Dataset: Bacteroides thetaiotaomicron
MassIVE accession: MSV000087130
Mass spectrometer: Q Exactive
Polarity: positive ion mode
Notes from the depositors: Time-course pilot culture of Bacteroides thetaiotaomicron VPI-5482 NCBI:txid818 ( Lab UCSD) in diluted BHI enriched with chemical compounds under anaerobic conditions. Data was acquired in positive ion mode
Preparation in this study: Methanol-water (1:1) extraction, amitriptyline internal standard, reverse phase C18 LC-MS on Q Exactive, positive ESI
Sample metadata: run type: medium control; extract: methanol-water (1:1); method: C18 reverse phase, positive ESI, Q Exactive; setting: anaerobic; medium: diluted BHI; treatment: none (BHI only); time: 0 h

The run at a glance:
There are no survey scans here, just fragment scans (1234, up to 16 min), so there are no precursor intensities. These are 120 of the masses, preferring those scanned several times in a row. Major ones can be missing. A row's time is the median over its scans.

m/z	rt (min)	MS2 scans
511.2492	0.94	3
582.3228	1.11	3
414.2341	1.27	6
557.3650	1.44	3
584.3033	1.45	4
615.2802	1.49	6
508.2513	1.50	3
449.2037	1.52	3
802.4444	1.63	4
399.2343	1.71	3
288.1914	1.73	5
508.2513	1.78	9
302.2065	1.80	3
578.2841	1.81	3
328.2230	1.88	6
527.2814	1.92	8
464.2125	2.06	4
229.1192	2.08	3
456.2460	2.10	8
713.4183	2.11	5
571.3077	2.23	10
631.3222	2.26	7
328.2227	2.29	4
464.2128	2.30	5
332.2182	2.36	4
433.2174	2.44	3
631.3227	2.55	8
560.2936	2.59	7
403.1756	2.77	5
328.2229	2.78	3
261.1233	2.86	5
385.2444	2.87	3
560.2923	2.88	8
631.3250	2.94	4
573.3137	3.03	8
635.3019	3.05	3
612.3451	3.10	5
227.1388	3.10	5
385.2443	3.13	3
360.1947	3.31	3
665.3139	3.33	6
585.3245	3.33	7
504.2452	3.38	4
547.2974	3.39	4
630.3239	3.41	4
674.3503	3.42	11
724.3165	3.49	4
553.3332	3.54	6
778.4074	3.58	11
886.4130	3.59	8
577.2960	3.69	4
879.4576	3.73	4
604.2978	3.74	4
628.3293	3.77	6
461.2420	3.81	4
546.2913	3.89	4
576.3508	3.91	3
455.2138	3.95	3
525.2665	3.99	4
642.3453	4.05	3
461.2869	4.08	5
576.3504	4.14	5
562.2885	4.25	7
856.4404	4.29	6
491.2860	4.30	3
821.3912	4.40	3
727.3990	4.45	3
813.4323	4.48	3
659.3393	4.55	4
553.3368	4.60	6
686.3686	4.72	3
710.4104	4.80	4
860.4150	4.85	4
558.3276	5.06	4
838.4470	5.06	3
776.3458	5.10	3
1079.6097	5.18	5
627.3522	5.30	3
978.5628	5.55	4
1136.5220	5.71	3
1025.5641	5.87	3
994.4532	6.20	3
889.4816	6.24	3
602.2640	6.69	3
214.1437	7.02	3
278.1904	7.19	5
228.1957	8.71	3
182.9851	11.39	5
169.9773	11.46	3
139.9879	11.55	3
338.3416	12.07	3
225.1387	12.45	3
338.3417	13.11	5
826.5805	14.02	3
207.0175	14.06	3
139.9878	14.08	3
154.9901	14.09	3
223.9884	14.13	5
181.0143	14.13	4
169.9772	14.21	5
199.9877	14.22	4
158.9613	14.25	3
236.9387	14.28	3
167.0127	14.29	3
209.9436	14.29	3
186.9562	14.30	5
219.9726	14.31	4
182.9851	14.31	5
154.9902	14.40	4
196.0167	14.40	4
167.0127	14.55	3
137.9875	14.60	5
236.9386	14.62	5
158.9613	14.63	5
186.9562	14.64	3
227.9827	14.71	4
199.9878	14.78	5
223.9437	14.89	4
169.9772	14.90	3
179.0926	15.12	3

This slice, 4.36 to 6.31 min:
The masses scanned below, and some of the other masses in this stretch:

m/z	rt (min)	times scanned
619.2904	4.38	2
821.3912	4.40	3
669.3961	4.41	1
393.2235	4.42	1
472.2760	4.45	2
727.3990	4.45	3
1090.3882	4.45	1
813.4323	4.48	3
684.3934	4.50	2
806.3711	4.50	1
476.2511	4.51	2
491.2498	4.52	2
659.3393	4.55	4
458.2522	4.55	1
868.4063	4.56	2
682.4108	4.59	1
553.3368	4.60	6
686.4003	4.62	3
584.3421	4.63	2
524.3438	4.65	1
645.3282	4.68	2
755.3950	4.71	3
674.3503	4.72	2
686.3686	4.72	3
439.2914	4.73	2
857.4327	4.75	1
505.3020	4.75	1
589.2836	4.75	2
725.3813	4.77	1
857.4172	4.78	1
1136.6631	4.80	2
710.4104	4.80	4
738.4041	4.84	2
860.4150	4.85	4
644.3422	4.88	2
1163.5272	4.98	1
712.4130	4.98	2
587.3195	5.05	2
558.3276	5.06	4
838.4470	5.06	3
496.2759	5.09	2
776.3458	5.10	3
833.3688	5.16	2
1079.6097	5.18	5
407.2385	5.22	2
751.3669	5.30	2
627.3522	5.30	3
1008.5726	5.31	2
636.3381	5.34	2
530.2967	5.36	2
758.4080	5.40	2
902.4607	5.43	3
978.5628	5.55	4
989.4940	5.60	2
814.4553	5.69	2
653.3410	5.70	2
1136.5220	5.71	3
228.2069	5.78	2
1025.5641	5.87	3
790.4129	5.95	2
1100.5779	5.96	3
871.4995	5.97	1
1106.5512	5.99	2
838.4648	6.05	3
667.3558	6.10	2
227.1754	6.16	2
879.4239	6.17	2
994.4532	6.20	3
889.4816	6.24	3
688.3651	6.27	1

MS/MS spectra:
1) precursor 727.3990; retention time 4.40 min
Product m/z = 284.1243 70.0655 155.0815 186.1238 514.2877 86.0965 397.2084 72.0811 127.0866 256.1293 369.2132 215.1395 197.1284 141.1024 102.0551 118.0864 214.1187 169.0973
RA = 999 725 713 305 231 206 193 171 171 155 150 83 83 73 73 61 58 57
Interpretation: Best ion formula, uncertain: C32H55N8O11+. Confidence 0.64.
Peaks: 215.1395 C10H19N2O3+; 214.1187 C9H16N3O3+; 197.1284 C10H17N2O2+; 186.1238 C8H16N3O2+; 169.0973 C8H13N2O2+; 155.0815 C7H11N2O2+; 141.1024 C7H13N2O+; 127.0866 C6H11N2O+; 118.0864 C5H12NO2+; 102.0551 C4H8NO2+; 86.0965 C5H12N+; 72.0811 C4H10N+; 70.0655 C4H8N+

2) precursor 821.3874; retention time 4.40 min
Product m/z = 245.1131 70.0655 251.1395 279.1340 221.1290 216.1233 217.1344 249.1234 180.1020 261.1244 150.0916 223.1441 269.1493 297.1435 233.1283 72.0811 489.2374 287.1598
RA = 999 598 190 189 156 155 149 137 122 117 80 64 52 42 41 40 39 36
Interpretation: Best ion formula, uncertain: C38H57N6O14+. Confidence 0.72.
Peaks: 297.1435 C14H21N2O5+; 261.1244 C14H17N2O3+; 251.1395 C13H19N2O3+; 249.1234 C13H17N2O3+; 233.1283 C13H17N2O2+; 223.1441 C12H19N2O2+; 221.1290 C12H17N2O2+; 217.1344 C13H17N2O+; 180.1020 C10H14NO2+; 150.0916 C9H12NO+; 72.0811 C4H10N+; 70.0655 C4H8N+

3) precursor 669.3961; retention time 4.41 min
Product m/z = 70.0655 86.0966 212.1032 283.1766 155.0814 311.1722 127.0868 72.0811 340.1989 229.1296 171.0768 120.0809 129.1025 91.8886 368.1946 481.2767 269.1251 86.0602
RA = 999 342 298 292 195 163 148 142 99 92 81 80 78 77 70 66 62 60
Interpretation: Low-mass fragments fit 120.0809 C8H10N+, 86.0966 C5H12N+, 86.0602 C4H8NO+, 72.0811 C4H10N+, 70.0655 C4H8N+. Commonly read as 86.0966 (leucine or isoleucine immonium), 70.0655 (proline immonium), though other structures fit.

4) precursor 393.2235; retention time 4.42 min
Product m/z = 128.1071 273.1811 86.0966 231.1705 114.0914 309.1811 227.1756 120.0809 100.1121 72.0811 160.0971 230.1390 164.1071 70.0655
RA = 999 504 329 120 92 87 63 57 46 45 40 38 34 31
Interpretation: Ion C17H33N2O8+, likely [M+H]+ of C17H32N2O8; structure open. Confidence 0.88.
Peaks: 309.1811 C16H25N2O4+; 273.1811 C13H25N2O4+; 231.1705 C11H23N2O3+; 227.1756 C12H23N2O2+; 160.0971 C7H14NO3+; 128.1071 C7H14NO+; 120.0809 C8H10N+; 114.0914 C6H12NO+; 100.1121 C6H14N+; 86.0966 C5H12N+; 72.0811 C4H10N+

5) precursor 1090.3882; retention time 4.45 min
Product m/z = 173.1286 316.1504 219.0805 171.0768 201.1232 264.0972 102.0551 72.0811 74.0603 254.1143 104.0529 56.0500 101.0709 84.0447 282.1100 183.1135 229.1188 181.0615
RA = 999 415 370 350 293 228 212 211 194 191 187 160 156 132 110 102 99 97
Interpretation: Low-mass fragments fit 102.0551 C4H8NO2+, 101.0709 C4H9N2O+, 84.0447 C4H6NO+, 74.0603 C3H8NO+, 72.0811 C4H10N+, 56.0500 C3H6N+.

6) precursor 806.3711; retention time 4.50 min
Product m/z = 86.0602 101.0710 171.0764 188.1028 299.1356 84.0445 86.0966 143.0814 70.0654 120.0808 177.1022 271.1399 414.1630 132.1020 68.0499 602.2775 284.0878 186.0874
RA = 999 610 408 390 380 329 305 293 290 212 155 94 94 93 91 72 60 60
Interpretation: Low-mass fragments fit 120.0808 C8H10N+, 101.0710 C4H9N2O+, 86.0966 C5H12N+, 86.0602 C4H8NO+, 84.0445 C4H6NO+, 70.0654 C4H8N+, 68.0499 C4H6N+. Commonly read as 120.0808 (phenylalanine immonium), 86.0966 (leucine or isoleucine immonium), 84.0445 (glutamate or glutamine fragment), though other structures fit.

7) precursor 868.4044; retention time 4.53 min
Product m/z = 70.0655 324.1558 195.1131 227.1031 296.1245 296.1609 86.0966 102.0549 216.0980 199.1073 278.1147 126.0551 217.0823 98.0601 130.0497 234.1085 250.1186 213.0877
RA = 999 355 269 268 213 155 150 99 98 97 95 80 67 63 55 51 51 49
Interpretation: Ion C37H58N9O15+, likely [M+H]+ of C37H57N9O15; structure open. Confidence 0.87.
Peaks: 250.1186 C12H16N3O3+; 199.1073 C9H15N2O3+; 195.1131 C10H15N2O2+; 130.0497 C5H8NO3+; 126.0551 C6H8NO2+; 102.0549 C4H8NO2+; 98.0601 C5H8NO+; 86.0966 C5H12N+; 70.0655 C4H8N+

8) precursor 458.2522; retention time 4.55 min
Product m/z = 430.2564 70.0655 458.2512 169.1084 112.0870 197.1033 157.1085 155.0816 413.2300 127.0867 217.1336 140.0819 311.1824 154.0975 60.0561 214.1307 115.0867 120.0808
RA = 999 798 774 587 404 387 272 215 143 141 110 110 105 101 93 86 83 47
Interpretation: Best ion formula, uncertain: C22H32N7O4+. Confidence 0.80. Class: Carboxylic acids and derivatives.
Peaks: 458.2512 C22H32N7O4+ precursor; 430.2564 C21H32N7O3+; 413.2300 C21H29N6O3+; 311.1824 C13H23N6O3+; 217.1336 C13H17N2O+; 214.1307 C8H16N5O2+; 197.1033 C8H13N4O2+; 169.1084 C7H13N4O+; 157.1085 C6H13N4O+; 155.0816 C7H11N2O2+; 154.0975 C7H12N3O+; 140.0819 C6H10N3O+; 127.0867 C6H11N2O+; 120.0808 C8H10N+; 115.0867 C5H11N2O+; 112.0870 C5H10N3+; 70.0655 C4H8N+
Possible structures for C22H31N7O4 [M+H]+ (probability): N=C(N)NCCCC1NC(=O)CNC(=O)C2CCCN2C(=O)C(Cc2ccccc2)NC1=O (in silico) (0.08); N=C(N)NCCCC1NC(=O)C(Cc2ccccc2)NC(=O)C2CCCN2C(=O)CNC1=O (in silico) (0.04); none of these (0.88)

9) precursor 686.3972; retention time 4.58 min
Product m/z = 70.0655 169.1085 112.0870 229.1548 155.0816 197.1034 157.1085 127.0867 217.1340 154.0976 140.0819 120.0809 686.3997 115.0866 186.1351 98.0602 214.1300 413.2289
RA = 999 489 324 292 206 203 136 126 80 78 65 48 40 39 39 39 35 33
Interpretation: [M+H]+ of C33H51N9O7; a weak lead is CCC(C)C(NC(=O)C1CCCN1C(=O)C(Cc1ccccc1)NC(=O)C1CCCN1C(=O)CNC(=O)C(N)CCCNC(=N)N)C(=O)O or something close to it. Confidence 0.60.
Peaks: 686.3997 C33H52N9O7+ precursor; 229.1548 C11H21N2O3+; 217.1340 C13H17N2O+; 169.1085 C7H13N4O+; 157.1085 C6H13N4O+; 155.0816 C7H11N2O2+; 154.0976 C7H12N3O+; 140.0819 C6H10N3O+; 127.0867 C6H11N2O+; 120.0809 C8H10N+; 112.0870 C5H10N3+; 70.0655 C4H8N+

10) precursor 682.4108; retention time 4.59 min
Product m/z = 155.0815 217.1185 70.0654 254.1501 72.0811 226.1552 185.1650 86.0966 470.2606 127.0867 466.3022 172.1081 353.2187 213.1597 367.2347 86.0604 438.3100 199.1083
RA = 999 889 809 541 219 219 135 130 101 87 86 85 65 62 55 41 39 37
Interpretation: Low-mass fragments fit 86.0966 C5H12N+, 72.0811 C4H10N+, 70.0654 C4H8N+. Commonly read as 70.0654 (proline immonium), though other structures fit.

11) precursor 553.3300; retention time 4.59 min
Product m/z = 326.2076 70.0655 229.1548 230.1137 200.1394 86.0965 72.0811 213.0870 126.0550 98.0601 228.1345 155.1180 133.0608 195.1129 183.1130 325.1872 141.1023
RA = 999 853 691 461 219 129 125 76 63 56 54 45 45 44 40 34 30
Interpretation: [M+H]+ of C26H44N6O7; a weak lead is CCC(C)C(NC(=O)C(N)CC(N)=O)C(=O)N1CCCC1C(=O)N1CCCC1C(=O)NC(CC(C)C)C(=O)O or something close to it. This scan alone may not settle the call. Confidence 0.51.
Peaks: 326.2076 C16H28N3O4+; 230.1137 C9H16N3O4+; 229.1548 C11H21N2O3+; 228.1345 C10H18N3O3+; 200.1394 C9H18N3O2+; 195.1129 C10H15N2O2+; 155.1180 C8H15N2O+; 133.0608 C4H9N2O3+; 126.0550 C6H8NO2+; 98.0601 C5H8NO+; 86.0965 C5H12N+; 72.0811 C4H10N+; 70.0655 C4H8N+
Possible structures for C26H44N6O7 [M+H]+ (probability): CCC(C)C(NC(=O)C(N)CC(N)=O)C(=O)N1CCCC1C(=O)N1CCCC1C(=O)NC(CC(C)C)C(=O)O (0.25); CCC(C)C(NC(=O)C1CCCN1C(=O)C1CCCN1C(=O)C(NC(=O)C(N)CC(N)=O)C(C)CC)C(=O)O (in silico) (0.07); none of these (0.68)

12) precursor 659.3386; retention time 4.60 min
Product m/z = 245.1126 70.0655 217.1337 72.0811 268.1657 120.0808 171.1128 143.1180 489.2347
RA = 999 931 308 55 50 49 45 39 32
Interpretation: Likely CC(NC(=O)C(N)C(C)C)C(=O)N1CCCC1C(=O)NC(Cc1ccccc1)C(=O)N1CCCC1C(=O)NC(CCC(=O)O)C(=O)O or a close isomer (C32H46N6O9, [M+H]+). Confidence 0.74. Class: Carboxylic acids and derivatives.
Peaks: 268.1657 C13H22N3O3+; 217.1337 C13H17N2O+; 171.1128 C8H15N2O2+; 120.0808 C8H10N+; 72.0811 C4H10N+; 70.0655 C4H8N+

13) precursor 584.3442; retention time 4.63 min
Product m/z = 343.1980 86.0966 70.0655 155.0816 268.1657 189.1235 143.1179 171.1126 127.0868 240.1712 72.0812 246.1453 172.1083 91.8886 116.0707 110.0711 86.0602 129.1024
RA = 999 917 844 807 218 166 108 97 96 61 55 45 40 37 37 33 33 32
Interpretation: Low-mass fragments fit 86.0966 C5H12N+, 72.0812 C4H10N+, 70.0655 C4H8N+. Commonly read as 86.0966 (leucine or isoleucine immonium), 70.0655 (proline immonium), though other structures fit.

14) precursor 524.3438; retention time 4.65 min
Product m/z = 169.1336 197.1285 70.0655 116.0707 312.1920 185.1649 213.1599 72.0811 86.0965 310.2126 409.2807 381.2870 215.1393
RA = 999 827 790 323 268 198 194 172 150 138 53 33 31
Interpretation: [M+H]+ of C26H45N5O6; a weak lead is CC(C)CC(NC(=O)C(N)C(C)C)C(=O)N1CCCC1C(=O)NC(C(=O)N1CCCC1C(=O)O)C(C)C or something close to it. Confidence 0.61.
Peaks: 409.2807 C21H37N4O4+; 312.1920 C15H26N3O4+; 310.2126 C16H28N3O3+; 213.1599 C11H21N2O2+; 197.1285 C10H17N2O2+; 185.1649 C10H21N2O+; 169.1336 C9H17N2O+; 116.0707 C5H10NO2+; 86.0965 C5H12N+; 72.0811 C4H10N+; 70.0655 C4H8N+

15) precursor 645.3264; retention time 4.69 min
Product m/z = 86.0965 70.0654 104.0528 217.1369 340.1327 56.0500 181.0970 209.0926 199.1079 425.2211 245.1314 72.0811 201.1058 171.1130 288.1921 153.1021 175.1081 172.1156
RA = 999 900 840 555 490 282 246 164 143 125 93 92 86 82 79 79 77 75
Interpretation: Best ion formula, uncertain: C28H49N6O9S+. Confidence 0.59.
Peaks: 288.1921 C13H26N3O4+; 217.1369 C10H21N2OS+; 209.0926 C10H13N2O3+; 201.1058 C9H17N2OS+; 199.1079 C9H15N2O3+; 181.0970 C9H13N2O2+; 175.1081 C7H15N2O3+; 172.1156 C9H18NS+; 171.1130 C8H15N2O2+; 153.1021 C8H13N2O+; 104.0528 C4H10NS+; 86.0965 C5H12N+; 72.0811 C4H10N+; 70.0654 C4H8N+; 56.0500 C3H6N+
Possible structures for C28H48N6O9S [M+H]+ (probability): CCC(C)C(NC(=O)C(CCSC)NC(=O)C1CCCN1C(=O)C(N)CCC(=O)O)C(=O)NCC(=O)NC(C(=O)O)C(C)C (0.19); none of these (0.81)

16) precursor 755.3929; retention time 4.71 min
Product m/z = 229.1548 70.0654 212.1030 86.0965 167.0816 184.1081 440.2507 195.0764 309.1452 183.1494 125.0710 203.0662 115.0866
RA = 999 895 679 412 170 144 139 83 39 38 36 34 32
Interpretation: Ion C33H55N8O12+, likely [M+H]+ of C33H54N8O12; structure open. Confidence 0.87.
Peaks: 229.1548 C11H21N2O3+; 212.1030 C9H14N3O3+; 195.0764 C9H11N2O3+; 184.1081 C8H14N3O2+; 167.0816 C8H11N2O2+; 86.0965 C5H12N+; 70.0654 C4H8N+

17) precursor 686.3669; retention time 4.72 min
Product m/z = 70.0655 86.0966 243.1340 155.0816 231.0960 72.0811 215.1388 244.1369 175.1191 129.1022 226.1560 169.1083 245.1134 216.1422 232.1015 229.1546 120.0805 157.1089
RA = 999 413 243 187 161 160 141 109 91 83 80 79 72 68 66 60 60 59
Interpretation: Low-mass fragments fit 120.0805 C8H10N+, 86.0966 C5H12N+, 72.0811 C4H10N+, 70.0655 C4H8N+. Commonly read as 86.0966 (leucine or isoleucine immonium), 70.0655 (proline immonium), though other structures fit.

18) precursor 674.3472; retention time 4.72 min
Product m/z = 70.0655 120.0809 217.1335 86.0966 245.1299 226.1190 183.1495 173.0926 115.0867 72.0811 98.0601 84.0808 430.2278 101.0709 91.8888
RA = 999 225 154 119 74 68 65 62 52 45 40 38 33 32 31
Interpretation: [M+H]+ of C32H47N7O9; a weak lead is CC(C)C(NC(=O)C(CO)NC(=O)C(CCC(N)=O)NC(=O)C1CCCN1C(=O)C1CCCN1C(=O)C(N)Cc1ccccc1)C(=O)O or something close to it. Confidence 0.68. Class: Polypeptides.
Peaks: 245.1299 C14H17N2O2+; 226.1190 C10H16N3O3+; 217.1335 C13H17N2O+; 183.1495 C10H19N2O+; 173.0926 C7H13N2O3+; 120.0809 C8H10N+; 115.0867 C5H11N2O+; 98.0601 C5H8NO+; 86.0966 C5H12N+; 72.0811 C4H10N+; 70.0655 C4H8N+

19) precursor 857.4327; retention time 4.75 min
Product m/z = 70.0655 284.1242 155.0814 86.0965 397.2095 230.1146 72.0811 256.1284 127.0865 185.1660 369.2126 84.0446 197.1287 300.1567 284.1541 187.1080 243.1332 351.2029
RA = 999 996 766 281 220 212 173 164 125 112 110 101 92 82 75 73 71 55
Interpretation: Low-mass fragments fit 86.0965 C5H12N+, 84.0446 C4H6NO+, 72.0811 C4H10N+, 70.0655 C4H8N+. Commonly read as 86.0965 (leucine or isoleucine immonium), 70.0655 (proline immonium), though other structures fit.

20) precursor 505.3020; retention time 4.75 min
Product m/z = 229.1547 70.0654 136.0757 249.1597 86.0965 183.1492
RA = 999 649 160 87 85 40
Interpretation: [M+H]+ of C26H40N4O6; a weak lead is CCC(C)C(NC(=O)C1CCCN1C(=O)C(NC(=O)C(N)Cc1ccc(O)cc1)C(C)CC)C(=O)O or something close to it. Confidence 0.53.
Peaks: 249.1597 C14H21N2O2+; 229.1547 C11H21N2O3+; 183.1492 C10H19N2O+; 136.0757 C8H10NO+; 86.0965 C5H12N+; 70.0654 C4H8N+

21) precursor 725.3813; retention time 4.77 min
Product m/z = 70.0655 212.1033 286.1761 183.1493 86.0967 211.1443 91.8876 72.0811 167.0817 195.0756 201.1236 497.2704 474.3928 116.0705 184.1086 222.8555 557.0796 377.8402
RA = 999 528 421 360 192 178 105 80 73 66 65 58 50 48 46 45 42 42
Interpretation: Best ion formula, uncertain: C32H53N8O11+. Confidence 0.79.
Peaks: 212.1033 C9H14N3O3+; 211.1443 C11H19N2O2+; 201.1236 C9H17N2O3+; 195.0756 C9H11N2O3+; 184.1086 C8H14N3O2+; 183.1493 C10H19N2O+; 167.0817 C8H11N2O2+; 116.0705 C5H10NO2+; 86.0967 C5H12N+; 72.0811 C4H10N+; 70.0655 C4H8N+

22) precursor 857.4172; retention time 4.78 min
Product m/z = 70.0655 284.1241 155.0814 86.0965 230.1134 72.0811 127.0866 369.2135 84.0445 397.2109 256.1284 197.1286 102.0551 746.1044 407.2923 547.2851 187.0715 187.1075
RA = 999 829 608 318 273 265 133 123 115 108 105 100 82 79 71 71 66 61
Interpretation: Low-mass fragments fit 102.0551 C4H8NO2+, 86.0965 C5H12N+, 84.0445 C4H6NO+, 72.0811 C4H10N+, 70.0655 C4H8N+. Commonly read as 86.0965 (leucine or isoleucine immonium), 70.0655 (proline immonium), though other structures fit.

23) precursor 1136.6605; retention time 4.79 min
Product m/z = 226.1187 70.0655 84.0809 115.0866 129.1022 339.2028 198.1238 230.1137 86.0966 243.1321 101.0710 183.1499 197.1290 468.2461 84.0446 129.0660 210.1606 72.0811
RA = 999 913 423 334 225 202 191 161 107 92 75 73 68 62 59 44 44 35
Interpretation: Low-mass fragments fit 115.0866 C5H11N2O+, 101.0710 C4H9N2O+, 86.0966 C5H12N+, 84.0809 C5H10N+, 84.0446 C4H6NO+, 70.0655 C4H8N+. Commonly read as 84.0809 (lysine or pipecolate immonium), 70.0655 (proline immonium), though other structures fit.

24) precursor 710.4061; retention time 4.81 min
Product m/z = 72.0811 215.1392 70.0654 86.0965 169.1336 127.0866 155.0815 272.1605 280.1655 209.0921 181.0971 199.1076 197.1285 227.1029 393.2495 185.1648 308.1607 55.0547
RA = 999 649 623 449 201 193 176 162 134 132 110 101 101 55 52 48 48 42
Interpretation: Likely CC(C)CC(NC(=O)C(NC(=O)C1CCCN1C(=O)C(N)CCC(=O)O)C(C)C)C(=O)NCC(=O)N1CCCC1C(=O)NC(C(=O)O)C(C)C or a close isomer (C33H55N7O10, [M+H]+). Confidence 0.74.
Peaks: 280.1655 C14H22N3O3+; 215.1392 C10H19N2O3+; 209.0921 C10H13N2O3+; 199.1076 C9H15N2O3+; 197.1285 C10H17N2O2+; 185.1648 C10H21N2O+; 181.0971 C9H13N2O2+; 169.1336 C9H17N2O+; 155.0815 C7H11N2O2+; 127.0866 C6H11N2O+; 86.0965 C5H12N+; 72.0811 C4H10N+; 70.0654 C4H8N+; 55.0547 C4H7+

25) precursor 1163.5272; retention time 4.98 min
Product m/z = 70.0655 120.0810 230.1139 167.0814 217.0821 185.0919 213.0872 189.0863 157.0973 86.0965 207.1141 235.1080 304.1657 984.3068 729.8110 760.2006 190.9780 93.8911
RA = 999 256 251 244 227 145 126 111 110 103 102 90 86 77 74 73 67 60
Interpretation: Low-mass fragments fit 120.0810 C8H10N+, 86.0965 C5H12N+, 70.0655 C4H8N+. Commonly read as 120.0810 (phenylalanine immonium), 70.0655 (proline immonium), though other structures fit.

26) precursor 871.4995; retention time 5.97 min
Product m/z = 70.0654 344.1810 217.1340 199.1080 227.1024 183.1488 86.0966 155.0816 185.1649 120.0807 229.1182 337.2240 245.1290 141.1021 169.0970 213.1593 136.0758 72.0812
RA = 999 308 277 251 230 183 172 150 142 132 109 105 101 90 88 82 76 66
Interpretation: Best ion formula, uncertain: C43H67N8O11+. This scan alone may not settle the call. Confidence 0.56.
Peaks: 245.1290 C14H17N2O2+; 217.1340 C13H17N2O+; 213.1593 C11H21N2O2+; 199.1080 C9H15N2O3+; 185.1649 C10H21N2O+; 183.1488 C10H19N2O+; 169.0970 C8H13N2O2+; 155.0816 C7H11N2O2+; 141.1021 C7H13N2O+; 136.0758 C8H10NO+; 120.0807 C8H10N+; 86.0966 C5H12N+; 72.0812 C4H10N+; 70.0654 C4H8N+

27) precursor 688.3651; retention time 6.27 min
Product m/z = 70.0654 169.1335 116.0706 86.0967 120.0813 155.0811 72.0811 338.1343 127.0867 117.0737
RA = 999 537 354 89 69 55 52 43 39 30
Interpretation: Low-mass fragments fit 120.0813 C8H10N+, 116.0706 C5H10NO2+, 86.0967 C5H12N+, 72.0811 C4H10N+, 70.0654 C4H8N+. Commonly read as 70.0654 (proline immonium), though other structures fit.

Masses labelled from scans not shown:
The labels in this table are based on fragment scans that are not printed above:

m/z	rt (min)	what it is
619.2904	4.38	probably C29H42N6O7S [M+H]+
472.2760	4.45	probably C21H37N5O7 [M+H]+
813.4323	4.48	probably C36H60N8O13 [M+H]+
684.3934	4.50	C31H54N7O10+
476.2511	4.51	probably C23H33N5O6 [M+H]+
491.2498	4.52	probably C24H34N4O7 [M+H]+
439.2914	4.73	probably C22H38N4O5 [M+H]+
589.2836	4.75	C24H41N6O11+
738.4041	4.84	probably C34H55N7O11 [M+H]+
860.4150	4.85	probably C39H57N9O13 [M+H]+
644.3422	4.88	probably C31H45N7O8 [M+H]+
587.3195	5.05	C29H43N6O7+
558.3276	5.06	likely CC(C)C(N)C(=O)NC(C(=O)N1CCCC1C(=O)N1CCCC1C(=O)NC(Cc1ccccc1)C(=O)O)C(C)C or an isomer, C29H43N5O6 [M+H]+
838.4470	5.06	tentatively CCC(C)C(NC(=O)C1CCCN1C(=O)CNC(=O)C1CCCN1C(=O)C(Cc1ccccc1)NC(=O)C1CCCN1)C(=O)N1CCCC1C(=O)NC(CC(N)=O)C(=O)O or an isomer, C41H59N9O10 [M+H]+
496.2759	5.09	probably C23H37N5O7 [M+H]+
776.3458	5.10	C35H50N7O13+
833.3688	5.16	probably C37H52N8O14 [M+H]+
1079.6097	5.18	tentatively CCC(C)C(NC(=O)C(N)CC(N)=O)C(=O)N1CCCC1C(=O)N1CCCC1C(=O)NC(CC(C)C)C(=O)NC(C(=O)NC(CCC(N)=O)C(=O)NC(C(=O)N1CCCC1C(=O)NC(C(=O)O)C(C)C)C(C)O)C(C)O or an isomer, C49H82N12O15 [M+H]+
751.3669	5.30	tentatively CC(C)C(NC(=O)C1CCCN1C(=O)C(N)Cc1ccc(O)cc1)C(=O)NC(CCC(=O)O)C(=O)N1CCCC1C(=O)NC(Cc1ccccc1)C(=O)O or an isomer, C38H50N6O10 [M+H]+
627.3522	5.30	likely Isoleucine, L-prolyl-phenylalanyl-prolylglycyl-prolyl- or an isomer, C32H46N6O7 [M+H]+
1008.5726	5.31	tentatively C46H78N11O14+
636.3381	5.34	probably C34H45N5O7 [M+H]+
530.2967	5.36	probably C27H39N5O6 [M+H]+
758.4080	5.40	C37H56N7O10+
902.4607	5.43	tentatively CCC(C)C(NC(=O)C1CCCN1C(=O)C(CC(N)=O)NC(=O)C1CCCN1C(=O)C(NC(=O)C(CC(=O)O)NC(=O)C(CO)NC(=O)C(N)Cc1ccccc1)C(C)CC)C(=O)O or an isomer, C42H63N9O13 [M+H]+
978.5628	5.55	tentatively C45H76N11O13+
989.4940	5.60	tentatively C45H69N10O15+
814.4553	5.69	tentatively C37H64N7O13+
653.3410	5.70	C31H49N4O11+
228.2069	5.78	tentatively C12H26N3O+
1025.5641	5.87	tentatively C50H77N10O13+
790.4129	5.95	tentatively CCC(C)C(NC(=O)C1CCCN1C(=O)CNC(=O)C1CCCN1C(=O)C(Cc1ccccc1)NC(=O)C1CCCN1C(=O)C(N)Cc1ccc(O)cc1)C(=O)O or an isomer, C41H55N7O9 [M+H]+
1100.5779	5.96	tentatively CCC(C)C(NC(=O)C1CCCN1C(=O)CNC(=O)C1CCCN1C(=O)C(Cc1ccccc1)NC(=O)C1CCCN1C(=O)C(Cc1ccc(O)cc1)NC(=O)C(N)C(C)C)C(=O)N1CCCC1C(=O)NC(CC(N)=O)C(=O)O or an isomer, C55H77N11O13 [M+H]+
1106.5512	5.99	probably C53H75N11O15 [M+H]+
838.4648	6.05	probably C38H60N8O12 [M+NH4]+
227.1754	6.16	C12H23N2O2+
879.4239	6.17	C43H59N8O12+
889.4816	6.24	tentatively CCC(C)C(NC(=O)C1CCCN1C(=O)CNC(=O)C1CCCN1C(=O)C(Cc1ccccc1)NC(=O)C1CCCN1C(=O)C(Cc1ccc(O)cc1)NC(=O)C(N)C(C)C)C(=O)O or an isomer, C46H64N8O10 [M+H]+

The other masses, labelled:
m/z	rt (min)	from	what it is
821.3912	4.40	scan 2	tentatively C38H57N6O14+
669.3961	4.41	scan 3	unassigned
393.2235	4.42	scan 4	probably C17H32N2O8 [M+H]+
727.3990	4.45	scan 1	tentatively C32H55N8O11+
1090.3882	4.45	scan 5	unassigned
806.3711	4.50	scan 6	unassigned
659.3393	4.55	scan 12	likely CC(NC(=O)C(N)C(C)C)C(=O)N1CCCC1C(=O)NC(Cc1ccccc1)C(=O)N1CCCC1C(=O)NC(CCC(=O)O)C(=O)O or an isomer, C32H46N6O9 [M+H]+
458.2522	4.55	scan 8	tentatively C22H32N7O4+
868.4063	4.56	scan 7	probably C37H57N9O15 [M+H]+
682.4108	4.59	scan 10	unassigned
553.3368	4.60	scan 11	tentatively CCC(C)C(NC(=O)C(N)CC(N)=O)C(=O)N1CCCC1C(=O)N1CCCC1C(=O)NC(CC(C)C)C(=O)O or an isomer, C26H44N6O7 [M+H]+
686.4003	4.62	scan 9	tentatively CCC(C)C(NC(=O)C1CCCN1C(=O)C(Cc1ccccc1)NC(=O)C1CCCN1C(=O)CNC(=O)C(N)CCCNC(=N)N)C(=O)O or an isomer, C33H51N9O7 [M+H]+
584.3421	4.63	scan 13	unassigned
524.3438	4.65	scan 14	tentatively CC(C)CC(NC(=O)C(N)C(C)C)C(=O)N1CCCC1C(=O)NC(C(=O)N1CCCC1C(=O)O)C(C)C or an isomer, C26H45N5O6 [M+H]+
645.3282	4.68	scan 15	tentatively C28H49N6O9S+
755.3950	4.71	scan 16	probably C33H54N8O12 [M+H]+
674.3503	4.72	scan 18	tentatively CC(C)C(NC(=O)C(CO)NC(=O)C(CCC(N)=O)NC(=O)C1CCCN1C(=O)C1CCCN1C(=O)C(N)Cc1ccccc1)C(=O)O or an isomer, C32H47N7O9 [M+H]+
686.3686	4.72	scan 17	unassigned
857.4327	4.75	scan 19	unassigned
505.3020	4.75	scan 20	tentatively CCC(C)C(NC(=O)C1CCCN1C(=O)C(NC(=O)C(N)Cc1ccc(O)cc1)C(C)CC)C(=O)O or an isomer, C26H40N4O6 [M+H]+
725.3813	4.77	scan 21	tentatively C32H53N8O11+
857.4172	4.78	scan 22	unassigned
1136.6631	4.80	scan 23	unassigned
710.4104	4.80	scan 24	likely CC(C)CC(NC(=O)C(NC(=O)C1CCCN1C(=O)C(N)CCC(=O)O)C(C)C)C(=O)NCC(=O)N1CCCC1C(=O)NC(C(=O)O)C(C)C or an isomer, C33H55N7O10 [M+H]+
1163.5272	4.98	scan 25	unassigned
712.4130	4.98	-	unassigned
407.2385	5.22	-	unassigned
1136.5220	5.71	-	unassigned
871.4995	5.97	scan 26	tentatively C43H67N8O11+
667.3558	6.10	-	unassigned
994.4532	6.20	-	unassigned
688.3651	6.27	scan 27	unassigned